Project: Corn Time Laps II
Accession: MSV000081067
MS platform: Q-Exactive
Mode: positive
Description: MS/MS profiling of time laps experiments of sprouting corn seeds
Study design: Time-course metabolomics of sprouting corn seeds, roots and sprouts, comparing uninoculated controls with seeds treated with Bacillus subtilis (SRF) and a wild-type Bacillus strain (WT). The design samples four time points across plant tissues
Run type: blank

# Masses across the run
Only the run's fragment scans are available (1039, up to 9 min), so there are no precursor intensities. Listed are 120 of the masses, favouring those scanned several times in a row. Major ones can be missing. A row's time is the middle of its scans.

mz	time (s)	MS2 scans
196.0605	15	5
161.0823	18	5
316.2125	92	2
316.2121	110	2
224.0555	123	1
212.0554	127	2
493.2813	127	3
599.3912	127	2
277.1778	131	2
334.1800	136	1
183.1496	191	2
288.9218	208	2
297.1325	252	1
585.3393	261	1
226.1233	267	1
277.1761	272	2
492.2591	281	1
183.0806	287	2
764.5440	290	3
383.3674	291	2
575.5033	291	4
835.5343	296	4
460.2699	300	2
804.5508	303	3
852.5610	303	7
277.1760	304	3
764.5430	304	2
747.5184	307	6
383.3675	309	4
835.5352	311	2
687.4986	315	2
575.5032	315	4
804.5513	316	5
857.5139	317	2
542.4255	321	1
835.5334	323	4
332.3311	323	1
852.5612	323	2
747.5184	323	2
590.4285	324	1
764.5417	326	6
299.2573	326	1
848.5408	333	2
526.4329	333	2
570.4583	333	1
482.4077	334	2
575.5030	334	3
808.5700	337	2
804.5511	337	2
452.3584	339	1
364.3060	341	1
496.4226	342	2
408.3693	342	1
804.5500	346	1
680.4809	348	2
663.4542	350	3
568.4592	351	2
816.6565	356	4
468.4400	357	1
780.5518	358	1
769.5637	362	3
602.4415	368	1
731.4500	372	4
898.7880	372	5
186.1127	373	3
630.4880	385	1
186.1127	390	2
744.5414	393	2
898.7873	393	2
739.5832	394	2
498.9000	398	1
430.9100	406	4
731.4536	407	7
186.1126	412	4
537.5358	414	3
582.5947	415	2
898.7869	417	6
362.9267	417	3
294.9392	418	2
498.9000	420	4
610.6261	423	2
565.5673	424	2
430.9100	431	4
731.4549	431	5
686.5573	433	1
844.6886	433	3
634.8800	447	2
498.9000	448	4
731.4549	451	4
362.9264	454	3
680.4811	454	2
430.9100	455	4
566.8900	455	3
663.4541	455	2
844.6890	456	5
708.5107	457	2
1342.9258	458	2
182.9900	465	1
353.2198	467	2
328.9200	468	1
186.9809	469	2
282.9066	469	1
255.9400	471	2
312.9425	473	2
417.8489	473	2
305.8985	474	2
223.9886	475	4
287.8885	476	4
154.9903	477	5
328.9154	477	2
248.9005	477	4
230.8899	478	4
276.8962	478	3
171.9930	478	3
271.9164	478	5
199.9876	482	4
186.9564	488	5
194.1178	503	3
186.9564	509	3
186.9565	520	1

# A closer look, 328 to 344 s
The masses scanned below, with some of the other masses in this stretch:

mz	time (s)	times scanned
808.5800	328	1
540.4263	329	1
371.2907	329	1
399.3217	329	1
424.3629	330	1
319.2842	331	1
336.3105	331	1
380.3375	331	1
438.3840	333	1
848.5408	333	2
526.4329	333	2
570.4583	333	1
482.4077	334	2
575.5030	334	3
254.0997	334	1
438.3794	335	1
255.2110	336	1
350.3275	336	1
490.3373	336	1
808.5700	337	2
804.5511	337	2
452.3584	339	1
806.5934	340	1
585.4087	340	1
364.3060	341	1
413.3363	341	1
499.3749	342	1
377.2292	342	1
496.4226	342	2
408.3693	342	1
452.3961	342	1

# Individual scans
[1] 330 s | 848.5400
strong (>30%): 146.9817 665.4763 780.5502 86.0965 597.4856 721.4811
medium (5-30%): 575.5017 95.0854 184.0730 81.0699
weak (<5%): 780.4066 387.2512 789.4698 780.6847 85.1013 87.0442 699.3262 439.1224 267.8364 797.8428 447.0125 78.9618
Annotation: Tentative composition C45H80NNaO10P+. Estimated probability 0.51.
Assigned peaks:
81.0699: C6H9+
85.1013: C6H13+
86.0965: C5H12N+
87.0442: C4H7O2+
95.0854: C7H11+
146.9817: C2H5NaO4P+
789.4698: C42H71NaO10P+ (loss of C3H9N)

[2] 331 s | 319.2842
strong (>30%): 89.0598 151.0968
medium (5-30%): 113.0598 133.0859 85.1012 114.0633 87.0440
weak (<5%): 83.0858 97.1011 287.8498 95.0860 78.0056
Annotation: Likely Triethylene Glycol Monododecyl Ether, CCCCCCCCCCCCOCCOCCOCCO or a close isomer (C18H38O4, [M+H]+). Estimated probability 0.78.
Assigned peaks:
85.1012: C6H13+
87.0440: C4H7O2+
113.0598: C6H9O2+
151.0968: C6H15O4+

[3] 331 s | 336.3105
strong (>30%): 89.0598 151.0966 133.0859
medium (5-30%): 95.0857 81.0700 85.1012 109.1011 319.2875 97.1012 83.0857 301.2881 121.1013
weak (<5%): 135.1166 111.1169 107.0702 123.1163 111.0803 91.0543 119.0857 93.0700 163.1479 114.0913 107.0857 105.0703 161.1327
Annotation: Appears at about the same time as scan 2, and together they fit one molecule, C18H38O4, as [M+H]+ there and [M+NH4]+ here. Likely Triethylene Glycol Monododecyl Ether, CCCCCCCCCCCCOCCOCCOCCO or a close isomer (C18H38O4, [M+NH4]+). Estimated probability 0.78.
Assigned peaks:
81.0700: C6H9+
83.0857: C6H11+
85.1012: C6H13+
95.0857: C7H11+
97.1012: C7H13+
109.1011: C8H13+
121.1013: C9H13+
135.1166: C10H15+
151.0966: C6H15O4+

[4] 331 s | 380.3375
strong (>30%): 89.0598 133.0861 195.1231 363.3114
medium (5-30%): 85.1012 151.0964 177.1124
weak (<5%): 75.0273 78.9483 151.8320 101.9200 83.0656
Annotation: Likely 3,6,9,12-Tetraoxatetracosan-1-ol, CCCCCCCCCCCCOCCOCCOCCOCCO or a close isomer (C20H42O5, [M+NH4]+). Estimated probability 0.82.
Assigned peaks:
85.1012: C6H13+
151.0964: C6H15O4+
195.1231: C8H19O5+
363.3114: C20H43O5+ (loss of NH3)

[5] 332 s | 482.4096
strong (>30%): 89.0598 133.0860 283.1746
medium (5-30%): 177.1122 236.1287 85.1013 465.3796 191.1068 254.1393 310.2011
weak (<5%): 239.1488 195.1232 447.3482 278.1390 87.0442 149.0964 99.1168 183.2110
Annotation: Low-mass fragments fit 133.0860 C6H13O3+, 89.0598 C4H9O2+, 85.1013 C6H13+. Commonly read as 133.0860 (polyethylene glycol unit), 89.0598 (polyethylene glycol unit), though other structures fit. No formula scored well. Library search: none.

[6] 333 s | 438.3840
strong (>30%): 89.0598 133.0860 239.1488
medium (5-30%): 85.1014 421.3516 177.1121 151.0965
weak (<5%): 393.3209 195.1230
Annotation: Low-mass fragments fit 151.0965 C6H15O4+, 133.0860 C6H13O3+, 89.0598 C4H9O2+, 85.1014 C6H13+. Commonly read as 133.0860 (polyethylene glycol unit), 89.0598 (polyethylene glycol unit), though other structures fit. No formula scored well. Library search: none.

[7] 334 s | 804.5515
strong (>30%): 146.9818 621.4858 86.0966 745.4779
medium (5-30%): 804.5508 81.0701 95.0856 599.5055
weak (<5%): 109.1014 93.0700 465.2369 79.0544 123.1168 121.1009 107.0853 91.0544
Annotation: Tentatively the lipid PC 36:4 (C44H80NO8P, [M+Na]+). Estimated probability 0.60.
Assigned peaks:
81.0701: C6H9+
86.0966: C5H12N+
93.0700: C7H9+
95.0856: C7H11+
109.1014: C8H13+
146.9818: C2H5NaO4P+
465.2369: C23H39NaO6P+
599.5055: C39H67O4+
745.4779: C41H71NaO8P+ (loss of C3H9N)
804.5508: precursor

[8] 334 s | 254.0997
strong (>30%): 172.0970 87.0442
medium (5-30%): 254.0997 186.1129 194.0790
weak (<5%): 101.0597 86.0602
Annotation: Tentatively 2-[acetyl(2-acetyloxyethyl)amino]ethyl acetate, CC(=O)OCCN(CCOC(C)=O)C(C)=O (C10H17NO5, [M+Na]+). Estimated probability 0.65.
Assigned peaks:
87.0442: C4H7O2+
172.0970: C8H14NO3+ (loss of C2H3NaO2)
186.1129: C9H16NO3+ (loss of CHNaO2)
194.0790: C8H13NNaO3+ (loss of C2H4O2)
254.0997: precursor
Candidates for C10H17NO5 [M+Na]+, with the chance of each:
2-[acetyl(2-acetyloxyethyl)amino]ethyl acetate, CC(=O)OCCN(CCOC(C)=O)C(C)=O: 0.65
something else: 0.35

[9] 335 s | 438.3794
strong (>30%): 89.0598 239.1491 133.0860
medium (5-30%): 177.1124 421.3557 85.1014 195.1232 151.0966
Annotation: C23H52NO6+; most likely C23H48O6 as [M+NH4]+. No structure assigned. Estimated probability 0.89.
Assigned peaks:
85.1014: C6H13+
151.0966: C6H15O4+
195.1232: C8H19O5+
239.1491: C10H23O6+
Candidates for C23H48O6 [M+NH4]+, with the chance of each:
2-[2-[2-[2-(2-tridecoxyethoxy)ethoxy]ethoxy]ethoxy]ethanol, CCCCCCCCCCCCCOCCOCCOCCOCCOCCO: 0.20
CCCCCCCCCCCC(C)OCCOCCOCCOCCOCCO (in silico): 0.11
something else: 0.69

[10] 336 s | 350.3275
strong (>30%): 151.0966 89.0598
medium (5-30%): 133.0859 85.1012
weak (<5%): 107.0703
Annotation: Tentatively 2-[2-(2-tridecoxyethoxy)ethoxy]ethanol, CCCCCCCCCCCCCOCCOCCOCCO or a related isomer (C19H40O4, [M+NH4]+). Estimated probability 0.50.
Assigned peaks:
85.1012: C6H13+
107.0703: C4H11O3+
151.0966: C6H15O4+

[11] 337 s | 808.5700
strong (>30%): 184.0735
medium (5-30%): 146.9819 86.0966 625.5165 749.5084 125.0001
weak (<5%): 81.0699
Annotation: Tentative composition C42H83NO11P+. Estimated probability 0.53.
Assigned peaks:
86.0966: C5H12N+
125.0001: C2H6O4P+
184.0735: C5H15NO4P+
Candidates for C42H82NO11P [M+H]+, with the chance of each:
CCCCCCCCCCCCCCCC(=O)OCC(COP(=O)([O-])OCC[N+](C)(C)C)OC(=O)CCCCCCCC1OOC(CCCCCCCC)O1: 0.12
something else: 0.88

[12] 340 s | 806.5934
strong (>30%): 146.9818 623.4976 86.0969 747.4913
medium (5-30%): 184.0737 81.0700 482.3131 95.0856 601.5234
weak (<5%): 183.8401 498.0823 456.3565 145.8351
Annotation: Low-mass fragments fit 95.0856 C7H11+, 86.0969 C5H12N+, 81.0700 C6H9+. No formula scored well. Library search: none.

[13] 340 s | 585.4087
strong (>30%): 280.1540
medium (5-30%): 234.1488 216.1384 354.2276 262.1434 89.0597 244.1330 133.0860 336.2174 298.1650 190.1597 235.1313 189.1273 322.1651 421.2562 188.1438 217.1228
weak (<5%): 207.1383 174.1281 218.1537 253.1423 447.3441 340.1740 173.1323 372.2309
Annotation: Low-mass fragments fit 133.0860 C6H13O3+, 89.0597 C4H9O2+. Commonly read as 89.0597 (polyethylene glycol unit), though other structures fit. No formula scored well. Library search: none.

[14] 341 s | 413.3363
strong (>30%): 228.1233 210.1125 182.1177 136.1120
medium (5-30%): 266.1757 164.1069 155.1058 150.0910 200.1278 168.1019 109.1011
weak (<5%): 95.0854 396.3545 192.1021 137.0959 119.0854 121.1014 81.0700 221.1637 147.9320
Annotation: Tentative composition C23H45N2O4+. Estimated probability 0.78.
Assigned peaks:
95.0854: C7H11+
109.1011: C8H13+
136.1120: C9H14N+
150.0910: C9H12NO+
155.1058: C9H15O2+
164.1069: C10H14NO+
168.1019: C9H14NO2+
182.1177: C10H16NO2+
192.1021: C11H14NO2+
200.1278: C10H18NO3+
210.1125: C11H16NO3+
228.1233: C11H18NO4+

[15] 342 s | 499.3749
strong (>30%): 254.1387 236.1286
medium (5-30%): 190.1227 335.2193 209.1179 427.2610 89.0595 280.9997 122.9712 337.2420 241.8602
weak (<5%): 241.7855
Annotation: C27H51N2O6+; most likely C27H47NO6 as [M+NH4]+. No structure assigned. This ion alone may not settle the call. Estimated probability 0.70.
Assigned peaks:
190.1227: C12H16NO+
209.1179: C12H17O3+
236.1286: C13H18NO3+
254.1387: C13H20NO4+

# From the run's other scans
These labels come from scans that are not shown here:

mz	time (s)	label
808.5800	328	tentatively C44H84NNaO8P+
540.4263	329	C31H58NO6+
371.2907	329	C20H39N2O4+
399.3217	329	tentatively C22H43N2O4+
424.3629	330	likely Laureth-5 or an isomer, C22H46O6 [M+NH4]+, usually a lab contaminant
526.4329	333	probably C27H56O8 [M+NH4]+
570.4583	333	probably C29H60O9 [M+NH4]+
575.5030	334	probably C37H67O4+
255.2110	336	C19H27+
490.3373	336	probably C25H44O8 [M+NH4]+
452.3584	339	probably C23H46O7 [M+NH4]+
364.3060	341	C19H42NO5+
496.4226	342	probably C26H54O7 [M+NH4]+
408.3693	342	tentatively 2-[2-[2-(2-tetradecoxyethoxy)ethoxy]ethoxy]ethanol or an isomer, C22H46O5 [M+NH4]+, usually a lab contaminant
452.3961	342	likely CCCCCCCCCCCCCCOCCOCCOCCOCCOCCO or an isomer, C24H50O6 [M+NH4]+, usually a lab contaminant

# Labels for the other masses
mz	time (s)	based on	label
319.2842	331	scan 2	likely Triethylene Glycol Monododecyl Ether or an isomer, C18H38O4 [M+H]+, usually a lab contaminant
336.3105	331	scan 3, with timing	probably [M+NH4]+ of the molecule that gives 319.2842 (likely Triethylene Glycol Monododecyl Ether or an isomer), usually a lab contaminant
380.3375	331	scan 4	likely 3,6,9,12-Tetraoxatetracosan-1-ol or an isomer, C20H42O5 [M+NH4]+, usually a lab contaminant
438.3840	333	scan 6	unknown
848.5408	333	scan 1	tentatively C45H80NNaO10P+
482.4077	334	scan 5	unknown
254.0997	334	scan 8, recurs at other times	tentatively 2-[acetyl(2-acetyloxyethyl)amino]ethyl acetate, C10H17NO5 [M+Na]+, usually a lab contaminant (perhaps background, or a peak's tail)
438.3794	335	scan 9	probably C23H48O6 [M+NH4]+
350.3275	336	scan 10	tentatively 2-[2-(2-tridecoxyethoxy)ethoxy]ethanol or an isomer, C19H40O4 [M+NH4]+, usually a lab contaminant
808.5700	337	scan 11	tentatively C42H83NO11P+
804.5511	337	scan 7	tentatively PC 36:4, C44H80NO8P [M+Na]+
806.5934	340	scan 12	unknown
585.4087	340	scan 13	unknown
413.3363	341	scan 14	tentatively C23H45N2O4+
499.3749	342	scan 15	probably C27H47NO6 [M+NH4]+
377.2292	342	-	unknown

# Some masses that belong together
- At 331 s, 2 masses probably come from one molecule, likely Triethylene Glycol Monododecyl Ether or an isomer (C18H38O4), usually a lab contaminant: 319.2842 [M+H]+ and 336.3105 [M+NH4]+.